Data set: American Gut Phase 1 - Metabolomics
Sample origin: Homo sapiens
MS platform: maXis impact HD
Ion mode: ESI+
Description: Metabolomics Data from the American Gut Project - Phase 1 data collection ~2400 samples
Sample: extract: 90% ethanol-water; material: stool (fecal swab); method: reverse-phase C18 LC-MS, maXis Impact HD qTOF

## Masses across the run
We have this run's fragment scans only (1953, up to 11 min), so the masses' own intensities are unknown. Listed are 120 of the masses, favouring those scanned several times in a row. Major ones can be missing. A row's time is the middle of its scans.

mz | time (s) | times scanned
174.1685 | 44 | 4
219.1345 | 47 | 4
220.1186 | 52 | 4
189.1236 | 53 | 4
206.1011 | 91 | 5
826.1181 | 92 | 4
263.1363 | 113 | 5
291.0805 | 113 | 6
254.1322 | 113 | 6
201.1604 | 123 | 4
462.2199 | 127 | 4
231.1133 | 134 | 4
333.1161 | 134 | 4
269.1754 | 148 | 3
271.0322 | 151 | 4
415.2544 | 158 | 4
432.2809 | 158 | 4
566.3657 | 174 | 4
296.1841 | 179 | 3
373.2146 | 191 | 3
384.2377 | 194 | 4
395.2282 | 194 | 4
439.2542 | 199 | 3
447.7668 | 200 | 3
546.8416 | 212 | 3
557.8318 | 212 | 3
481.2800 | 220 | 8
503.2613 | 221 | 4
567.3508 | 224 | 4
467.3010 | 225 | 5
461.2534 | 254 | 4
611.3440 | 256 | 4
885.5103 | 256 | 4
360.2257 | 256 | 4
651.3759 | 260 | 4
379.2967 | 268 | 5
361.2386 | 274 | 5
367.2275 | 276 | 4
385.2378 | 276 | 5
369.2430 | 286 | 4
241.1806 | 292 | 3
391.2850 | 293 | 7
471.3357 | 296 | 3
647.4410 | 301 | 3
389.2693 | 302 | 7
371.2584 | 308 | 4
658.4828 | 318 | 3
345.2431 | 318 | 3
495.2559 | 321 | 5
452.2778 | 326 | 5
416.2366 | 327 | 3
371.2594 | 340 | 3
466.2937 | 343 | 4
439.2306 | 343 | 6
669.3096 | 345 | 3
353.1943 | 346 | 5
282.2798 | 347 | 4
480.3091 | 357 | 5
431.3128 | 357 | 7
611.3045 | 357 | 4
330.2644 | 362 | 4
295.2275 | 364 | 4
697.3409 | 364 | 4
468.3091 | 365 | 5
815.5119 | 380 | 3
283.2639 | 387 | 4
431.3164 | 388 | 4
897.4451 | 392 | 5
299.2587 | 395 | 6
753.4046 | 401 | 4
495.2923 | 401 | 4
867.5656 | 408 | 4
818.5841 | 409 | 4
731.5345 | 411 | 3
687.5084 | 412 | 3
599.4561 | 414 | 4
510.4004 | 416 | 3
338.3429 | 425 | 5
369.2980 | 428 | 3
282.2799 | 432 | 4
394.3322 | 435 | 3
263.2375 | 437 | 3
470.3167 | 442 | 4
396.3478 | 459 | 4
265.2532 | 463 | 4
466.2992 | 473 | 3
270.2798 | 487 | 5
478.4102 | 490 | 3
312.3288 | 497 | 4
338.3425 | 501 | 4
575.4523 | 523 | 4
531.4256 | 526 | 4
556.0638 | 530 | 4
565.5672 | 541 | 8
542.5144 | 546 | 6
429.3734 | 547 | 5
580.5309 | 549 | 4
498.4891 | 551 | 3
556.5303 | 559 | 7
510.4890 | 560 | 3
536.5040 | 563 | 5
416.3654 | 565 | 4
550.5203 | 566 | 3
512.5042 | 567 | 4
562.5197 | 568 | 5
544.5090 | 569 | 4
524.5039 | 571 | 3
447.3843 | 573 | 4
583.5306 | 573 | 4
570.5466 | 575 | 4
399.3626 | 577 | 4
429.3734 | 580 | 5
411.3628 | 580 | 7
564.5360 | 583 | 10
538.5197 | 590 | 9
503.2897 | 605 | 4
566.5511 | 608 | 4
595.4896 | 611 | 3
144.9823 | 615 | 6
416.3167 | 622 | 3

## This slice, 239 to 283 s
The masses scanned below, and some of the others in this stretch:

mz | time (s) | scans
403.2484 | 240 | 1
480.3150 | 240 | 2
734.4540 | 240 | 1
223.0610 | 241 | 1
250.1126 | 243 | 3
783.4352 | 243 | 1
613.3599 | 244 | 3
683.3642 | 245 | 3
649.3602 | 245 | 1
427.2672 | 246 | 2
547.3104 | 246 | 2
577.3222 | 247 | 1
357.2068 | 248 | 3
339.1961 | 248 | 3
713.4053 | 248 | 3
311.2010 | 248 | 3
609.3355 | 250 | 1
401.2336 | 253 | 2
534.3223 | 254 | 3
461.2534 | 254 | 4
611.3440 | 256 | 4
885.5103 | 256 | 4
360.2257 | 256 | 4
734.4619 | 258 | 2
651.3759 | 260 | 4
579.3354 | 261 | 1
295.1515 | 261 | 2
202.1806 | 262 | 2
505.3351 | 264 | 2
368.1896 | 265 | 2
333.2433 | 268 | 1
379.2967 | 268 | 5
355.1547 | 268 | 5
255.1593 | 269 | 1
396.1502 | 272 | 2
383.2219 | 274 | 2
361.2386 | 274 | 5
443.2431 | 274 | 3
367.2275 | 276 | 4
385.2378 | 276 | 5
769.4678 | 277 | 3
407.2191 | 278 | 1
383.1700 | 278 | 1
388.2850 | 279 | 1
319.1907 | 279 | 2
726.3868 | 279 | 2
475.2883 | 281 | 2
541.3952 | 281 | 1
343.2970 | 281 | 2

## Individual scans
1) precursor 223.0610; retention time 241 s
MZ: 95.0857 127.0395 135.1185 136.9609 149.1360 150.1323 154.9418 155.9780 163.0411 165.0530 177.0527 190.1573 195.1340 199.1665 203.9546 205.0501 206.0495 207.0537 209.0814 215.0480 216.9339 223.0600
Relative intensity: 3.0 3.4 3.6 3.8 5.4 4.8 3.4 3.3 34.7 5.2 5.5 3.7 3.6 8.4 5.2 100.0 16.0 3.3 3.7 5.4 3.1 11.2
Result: Tentative composition C11H11O5+. The call may need more than this one scan.
Annotated peaks: 205.0501 C11H9O4+; 223.0600 C11H11O5+ precursor

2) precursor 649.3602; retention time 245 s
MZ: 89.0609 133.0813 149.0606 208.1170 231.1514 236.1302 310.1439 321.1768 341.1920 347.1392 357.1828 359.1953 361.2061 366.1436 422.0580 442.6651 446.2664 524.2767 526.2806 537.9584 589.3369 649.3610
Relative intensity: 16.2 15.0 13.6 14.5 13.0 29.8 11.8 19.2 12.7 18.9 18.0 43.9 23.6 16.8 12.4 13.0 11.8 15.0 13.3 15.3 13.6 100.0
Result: Precursor loses C2H4O2 to 589.3369.

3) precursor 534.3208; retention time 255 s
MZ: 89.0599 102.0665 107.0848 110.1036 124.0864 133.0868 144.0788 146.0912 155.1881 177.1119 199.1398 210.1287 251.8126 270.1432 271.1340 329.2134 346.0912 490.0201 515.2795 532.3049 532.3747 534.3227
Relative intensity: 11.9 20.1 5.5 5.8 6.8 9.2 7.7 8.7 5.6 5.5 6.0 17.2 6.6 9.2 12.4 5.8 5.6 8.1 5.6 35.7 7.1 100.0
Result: Low-mass fragments fit 124.0864 C6H10N3+, 102.0665 C3H8N3O+, 89.0599 C4H9O2+. Possible markers: 89.0599 (polyethylene glycol unit).

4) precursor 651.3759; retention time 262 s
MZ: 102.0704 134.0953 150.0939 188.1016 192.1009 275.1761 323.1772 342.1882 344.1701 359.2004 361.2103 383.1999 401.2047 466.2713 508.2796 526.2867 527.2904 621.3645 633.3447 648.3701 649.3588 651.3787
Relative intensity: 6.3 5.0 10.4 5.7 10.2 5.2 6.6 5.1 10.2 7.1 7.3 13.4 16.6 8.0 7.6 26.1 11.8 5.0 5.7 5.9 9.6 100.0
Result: Precursor loses CH2O to 621.3645.

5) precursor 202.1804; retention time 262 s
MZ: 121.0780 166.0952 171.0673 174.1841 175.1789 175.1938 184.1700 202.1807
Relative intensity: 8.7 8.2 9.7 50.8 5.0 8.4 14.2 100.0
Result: Composition C11H24NO2+; not identified further. This scan alone may not settle the call.

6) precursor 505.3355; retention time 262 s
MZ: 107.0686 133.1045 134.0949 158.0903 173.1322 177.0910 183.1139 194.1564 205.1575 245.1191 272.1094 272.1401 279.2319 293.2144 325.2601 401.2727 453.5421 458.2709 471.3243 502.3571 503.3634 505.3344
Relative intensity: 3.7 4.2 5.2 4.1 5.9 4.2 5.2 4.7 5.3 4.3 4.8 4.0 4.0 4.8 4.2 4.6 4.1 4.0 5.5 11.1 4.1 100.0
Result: Composition C24H50NaO9+; not identified further. This ion alone may not settle the call.

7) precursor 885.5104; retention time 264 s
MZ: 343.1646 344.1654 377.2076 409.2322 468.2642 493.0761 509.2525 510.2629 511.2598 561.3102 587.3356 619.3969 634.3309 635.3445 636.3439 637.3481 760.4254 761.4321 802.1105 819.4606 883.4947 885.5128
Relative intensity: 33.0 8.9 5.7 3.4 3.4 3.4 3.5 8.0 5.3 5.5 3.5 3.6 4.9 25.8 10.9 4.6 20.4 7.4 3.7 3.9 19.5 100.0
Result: No annotation.

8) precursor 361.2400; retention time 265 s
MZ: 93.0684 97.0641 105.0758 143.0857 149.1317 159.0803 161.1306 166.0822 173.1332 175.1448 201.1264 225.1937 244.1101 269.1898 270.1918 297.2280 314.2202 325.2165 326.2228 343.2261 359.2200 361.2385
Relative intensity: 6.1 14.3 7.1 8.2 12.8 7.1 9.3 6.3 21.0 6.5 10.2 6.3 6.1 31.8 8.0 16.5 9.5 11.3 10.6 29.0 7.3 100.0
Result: Low-mass fragments fit 173.1332 C13H17+, 143.0857 C11H11+.

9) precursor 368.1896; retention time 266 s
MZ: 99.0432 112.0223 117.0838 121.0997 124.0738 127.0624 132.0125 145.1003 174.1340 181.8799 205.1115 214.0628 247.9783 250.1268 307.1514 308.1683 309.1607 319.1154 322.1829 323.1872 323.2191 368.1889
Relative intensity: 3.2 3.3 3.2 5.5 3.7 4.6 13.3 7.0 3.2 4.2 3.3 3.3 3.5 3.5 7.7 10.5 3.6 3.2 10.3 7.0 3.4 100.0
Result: Composition C19H30NO4S+; not identified further. This scan alone may not settle the call.

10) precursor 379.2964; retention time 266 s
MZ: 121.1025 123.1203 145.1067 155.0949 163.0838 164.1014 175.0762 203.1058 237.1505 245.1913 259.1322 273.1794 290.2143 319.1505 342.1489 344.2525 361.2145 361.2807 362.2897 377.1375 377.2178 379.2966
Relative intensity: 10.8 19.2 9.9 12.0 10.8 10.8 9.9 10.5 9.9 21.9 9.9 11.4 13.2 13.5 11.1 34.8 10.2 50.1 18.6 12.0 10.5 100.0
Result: Tentative composition C22H39N2O3+. This scan alone may not settle the call.

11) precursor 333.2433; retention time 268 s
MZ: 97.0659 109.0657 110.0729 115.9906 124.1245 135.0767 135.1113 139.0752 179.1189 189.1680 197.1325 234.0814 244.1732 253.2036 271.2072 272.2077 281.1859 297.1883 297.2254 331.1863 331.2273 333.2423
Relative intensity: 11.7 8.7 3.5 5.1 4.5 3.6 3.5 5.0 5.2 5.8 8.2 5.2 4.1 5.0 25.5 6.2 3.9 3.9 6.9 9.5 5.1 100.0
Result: Tentative composition C21H33O3+.

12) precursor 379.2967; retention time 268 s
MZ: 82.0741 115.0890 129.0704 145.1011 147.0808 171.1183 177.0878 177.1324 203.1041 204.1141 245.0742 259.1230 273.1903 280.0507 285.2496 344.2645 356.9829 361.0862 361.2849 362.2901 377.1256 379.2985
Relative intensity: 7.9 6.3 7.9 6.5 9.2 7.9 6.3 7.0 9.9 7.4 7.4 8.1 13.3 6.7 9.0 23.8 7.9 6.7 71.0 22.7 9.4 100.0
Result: Precursor loses H2O to 361.2849. Low-mass fragments fit 145.1011 C11H13+, 129.0704 C10H9+.

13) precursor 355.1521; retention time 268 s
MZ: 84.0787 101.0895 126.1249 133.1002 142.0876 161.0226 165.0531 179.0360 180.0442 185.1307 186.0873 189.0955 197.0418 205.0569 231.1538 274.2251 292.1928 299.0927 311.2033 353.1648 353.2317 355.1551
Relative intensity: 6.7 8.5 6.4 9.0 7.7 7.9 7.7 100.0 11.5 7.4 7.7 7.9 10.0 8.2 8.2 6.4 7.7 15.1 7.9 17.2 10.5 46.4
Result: Tentative composition C19H24NaO5+. Much of the strong signal is not assigned to this ion.

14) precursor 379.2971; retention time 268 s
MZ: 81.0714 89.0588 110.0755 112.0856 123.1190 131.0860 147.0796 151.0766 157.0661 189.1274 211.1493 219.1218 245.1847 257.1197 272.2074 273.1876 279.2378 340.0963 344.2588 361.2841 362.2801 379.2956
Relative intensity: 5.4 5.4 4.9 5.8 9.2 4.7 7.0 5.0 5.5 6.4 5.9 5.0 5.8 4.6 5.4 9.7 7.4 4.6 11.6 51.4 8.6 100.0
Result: Composition C22H39N2O3+; not identified further. This scan alone may not settle the call.
Annotated peaks: 131.0860 C10H11+; 147.0796 C10H11O+; 189.1274 C13H17O+; 344.2588 C22H34NO2+; 361.2841 C22H37N2O2+; 379.2956 C22H39N2O3+ precursor

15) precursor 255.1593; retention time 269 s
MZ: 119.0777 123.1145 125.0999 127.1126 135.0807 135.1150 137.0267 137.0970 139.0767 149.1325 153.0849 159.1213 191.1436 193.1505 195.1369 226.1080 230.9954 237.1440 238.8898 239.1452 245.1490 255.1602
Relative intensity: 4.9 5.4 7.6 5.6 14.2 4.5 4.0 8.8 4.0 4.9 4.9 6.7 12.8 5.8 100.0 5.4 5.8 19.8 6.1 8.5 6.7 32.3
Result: Composition C14H23O4+; not identified further. This scan alone may not settle the call.

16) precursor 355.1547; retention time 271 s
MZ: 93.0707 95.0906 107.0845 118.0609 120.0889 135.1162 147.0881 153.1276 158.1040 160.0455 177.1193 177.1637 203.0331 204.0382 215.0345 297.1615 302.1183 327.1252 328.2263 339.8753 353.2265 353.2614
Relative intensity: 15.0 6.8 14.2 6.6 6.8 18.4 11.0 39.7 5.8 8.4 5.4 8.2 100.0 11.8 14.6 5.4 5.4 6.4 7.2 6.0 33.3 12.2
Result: Composition C21H23O5+; not identified further. Likely class: Coumarins and derivatives.
Annotated peaks: 93.0707 C7H9+; 135.1162 C10H15+; 153.1276 C10H17O+; 203.0331 C11H7O4+; 215.0345 C12H7O4+

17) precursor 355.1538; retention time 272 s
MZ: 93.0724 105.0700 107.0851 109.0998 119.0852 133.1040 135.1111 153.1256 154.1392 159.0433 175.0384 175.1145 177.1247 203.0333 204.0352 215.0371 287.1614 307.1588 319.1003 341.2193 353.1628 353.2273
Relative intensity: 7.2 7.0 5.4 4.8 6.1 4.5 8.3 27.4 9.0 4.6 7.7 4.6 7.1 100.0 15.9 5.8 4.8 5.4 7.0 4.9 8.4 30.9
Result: Tentative composition C21H23O5+. Likely class: Coumarins and derivatives.
Ranked candidates: 6',7'-Dihydroxybergamottin, CC(=CCOc1c2ccoc2cc2oc(=O)ccc12)CCC(O)C(C)(C)O as [M+H-H2O]+ (0.25); Epoxybergamottin, CC(=CCOc1c2ccoc2cc2oc(=O)ccc12)CCC1OC1(C)C as [M+H]+ (0.12); CC(=CCOc1c2occc2cc2ccc(=O)oc12)CC=CC(C)(C)O as [M+H]+ (0.06); CC(=CCOc1c2ccoc2cc2oc(=O)ccc12)CC=CC(C)(C)O as [M+H]+ (0.05); Lansiumarin C, C=C(C)C(O)CCC(C)=CCOc1c2occc2cc2ccc(=O)oc12 as [M+H]+ (0.05); not listed (0.47)
Annotated peaks: 105.0700 C8H9+; 107.0851 C8H11+; 119.0852 C9H11+; 159.0433 C10H7O2+; 175.0384 C10H7O3+; 203.0333 C11H7O4+

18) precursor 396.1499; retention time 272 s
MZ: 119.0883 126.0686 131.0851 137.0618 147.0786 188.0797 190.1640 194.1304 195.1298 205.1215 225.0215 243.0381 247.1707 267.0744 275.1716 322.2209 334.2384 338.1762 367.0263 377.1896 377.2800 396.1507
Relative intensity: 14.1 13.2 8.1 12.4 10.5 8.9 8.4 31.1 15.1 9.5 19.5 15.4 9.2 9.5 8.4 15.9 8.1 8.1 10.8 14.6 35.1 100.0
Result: Low-mass fragments fit 131.0851 C10H11+.

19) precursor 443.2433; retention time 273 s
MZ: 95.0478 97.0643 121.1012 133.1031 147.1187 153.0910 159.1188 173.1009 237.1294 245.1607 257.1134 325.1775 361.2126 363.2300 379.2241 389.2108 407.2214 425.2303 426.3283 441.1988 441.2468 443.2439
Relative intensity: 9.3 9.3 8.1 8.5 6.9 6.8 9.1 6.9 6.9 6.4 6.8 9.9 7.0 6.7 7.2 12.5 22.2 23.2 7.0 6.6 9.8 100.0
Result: Ion C26H35O6+, likely [M+H]+ of C26H34O6; structure open.

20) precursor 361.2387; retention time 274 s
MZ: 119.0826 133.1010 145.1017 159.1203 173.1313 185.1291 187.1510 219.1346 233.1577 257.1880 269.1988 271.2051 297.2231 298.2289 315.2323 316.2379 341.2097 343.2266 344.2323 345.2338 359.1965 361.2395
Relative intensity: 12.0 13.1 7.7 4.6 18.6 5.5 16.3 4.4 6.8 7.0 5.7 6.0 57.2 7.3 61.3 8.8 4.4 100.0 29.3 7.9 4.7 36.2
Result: Ion C22H33O4+, likely [M+H]+ of C22H32O4; structure open. This scan alone may not settle the call.
Ranked candidates for C22H32O4 [M+H]+: 9alpha-hydroxy-3-oxo-23,24-bisnorchol-4-en-22-oate, CC(C(=O)O)C1CCC2C3CCC4=CC(=O)CCC4(C)C3(O)CCC12C (0.30); CC(C(=O)O)C1CCC2C3CCC4CC5CCC4(C)C3(O5)C(=O)CC12C (0.04); not listed (0.66)
Annotated peaks: 133.1010 C10H13+; 145.1017 C11H13+; 271.2051 C19H27O+; 315.2323 C21H31O2+; 343.2266 C22H31O3+; 361.2395 C22H33O4+ precursor

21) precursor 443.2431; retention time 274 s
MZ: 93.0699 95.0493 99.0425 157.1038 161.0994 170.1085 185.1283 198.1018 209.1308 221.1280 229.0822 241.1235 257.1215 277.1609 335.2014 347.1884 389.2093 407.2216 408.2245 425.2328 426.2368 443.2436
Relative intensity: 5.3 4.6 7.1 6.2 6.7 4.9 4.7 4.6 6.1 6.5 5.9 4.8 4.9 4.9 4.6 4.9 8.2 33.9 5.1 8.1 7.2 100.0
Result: Ion C26H35O6+, likely [M+H]+ of C26H34O6; structure open.

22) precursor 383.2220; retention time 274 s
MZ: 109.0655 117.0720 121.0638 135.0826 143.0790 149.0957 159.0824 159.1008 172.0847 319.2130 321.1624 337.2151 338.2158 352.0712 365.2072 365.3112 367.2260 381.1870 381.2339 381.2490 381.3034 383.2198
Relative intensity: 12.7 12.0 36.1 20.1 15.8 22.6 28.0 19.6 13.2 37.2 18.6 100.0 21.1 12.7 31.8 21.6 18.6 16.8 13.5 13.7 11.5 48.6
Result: Comes out with scan 20, and the two masses fit one molecule, C22H32O4, as [M+H]+ there and [M+Na]+ here. Without that clue: Composition C24H31O4+; not identified further. Much of the strong signal is not assigned to this ion.

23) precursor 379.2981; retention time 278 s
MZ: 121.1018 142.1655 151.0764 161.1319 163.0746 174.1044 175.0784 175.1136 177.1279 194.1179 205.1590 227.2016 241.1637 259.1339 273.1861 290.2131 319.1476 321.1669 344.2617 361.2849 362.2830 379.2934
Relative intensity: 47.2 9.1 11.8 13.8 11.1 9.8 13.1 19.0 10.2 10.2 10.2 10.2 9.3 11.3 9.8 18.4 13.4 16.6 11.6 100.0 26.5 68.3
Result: Precursor loses H2O + NH3 to 344.2617. Low-mass fragments fit 161.1319 C12H17+, 121.1018 C9H13+.

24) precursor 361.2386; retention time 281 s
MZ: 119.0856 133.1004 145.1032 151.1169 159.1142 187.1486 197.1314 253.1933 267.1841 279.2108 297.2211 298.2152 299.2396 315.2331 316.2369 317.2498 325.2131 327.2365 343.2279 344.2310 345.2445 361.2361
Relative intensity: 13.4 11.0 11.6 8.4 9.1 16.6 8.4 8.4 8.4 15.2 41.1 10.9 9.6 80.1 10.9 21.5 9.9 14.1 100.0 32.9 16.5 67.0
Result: Composition C22H33O4+; not identified further. This scan alone may not settle the call.
Annotated peaks: 119.0856 C9H11+; 133.1004 C10H13+; 187.1486 C14H19+; 279.2108 C21H27+; 297.2211 C21H29O+; 315.2331 C21H31O2+; 343.2279 C22H31O3+; 361.2361 C22H33O4+ precursor

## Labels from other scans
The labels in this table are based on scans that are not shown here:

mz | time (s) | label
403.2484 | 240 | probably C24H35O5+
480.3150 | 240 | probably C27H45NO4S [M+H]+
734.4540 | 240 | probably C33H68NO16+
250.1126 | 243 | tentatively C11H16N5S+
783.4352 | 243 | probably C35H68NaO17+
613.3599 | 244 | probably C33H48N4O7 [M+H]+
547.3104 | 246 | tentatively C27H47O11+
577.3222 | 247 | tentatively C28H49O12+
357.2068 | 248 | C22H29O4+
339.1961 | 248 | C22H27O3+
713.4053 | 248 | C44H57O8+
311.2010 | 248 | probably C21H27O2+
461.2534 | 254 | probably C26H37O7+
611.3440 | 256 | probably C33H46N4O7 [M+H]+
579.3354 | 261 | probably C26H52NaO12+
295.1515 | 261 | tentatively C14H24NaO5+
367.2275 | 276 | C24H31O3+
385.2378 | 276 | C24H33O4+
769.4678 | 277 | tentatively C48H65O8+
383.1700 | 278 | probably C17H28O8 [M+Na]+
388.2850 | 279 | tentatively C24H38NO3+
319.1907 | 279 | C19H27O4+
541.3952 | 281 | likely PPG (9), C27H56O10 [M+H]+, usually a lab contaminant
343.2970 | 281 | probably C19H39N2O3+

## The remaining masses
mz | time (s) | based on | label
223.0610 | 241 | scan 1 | tentatively C11H11O5+
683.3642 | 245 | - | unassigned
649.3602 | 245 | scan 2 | unassigned
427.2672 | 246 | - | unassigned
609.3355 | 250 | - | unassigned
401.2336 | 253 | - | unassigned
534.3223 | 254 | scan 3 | unassigned
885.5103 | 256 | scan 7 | unassigned
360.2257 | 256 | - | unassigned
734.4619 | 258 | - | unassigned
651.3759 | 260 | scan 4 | unassigned
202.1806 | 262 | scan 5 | probably C11H24NO2+
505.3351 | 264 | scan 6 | probably C24H50NaO9+
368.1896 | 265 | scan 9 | probably C19H30NO4S+
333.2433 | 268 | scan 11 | tentatively C21H33O3+
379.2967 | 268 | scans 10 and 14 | tentatively C22H39N2O3+
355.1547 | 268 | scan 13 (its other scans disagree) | tentatively C19H24NaO5+ (the spectrum may be mixed)
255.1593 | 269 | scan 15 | probably C14H23O4+
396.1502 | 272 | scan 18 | unassigned
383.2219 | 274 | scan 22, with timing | probably C24H31O4+ (the spectrum may be mixed), though it may just be [M+Na]+ of the molecule that gives 361.2386 (C22H32O4)
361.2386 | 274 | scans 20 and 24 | probably C22H32O4 [M+H]+
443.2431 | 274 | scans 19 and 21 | probably C26H34O6 [M+H]+
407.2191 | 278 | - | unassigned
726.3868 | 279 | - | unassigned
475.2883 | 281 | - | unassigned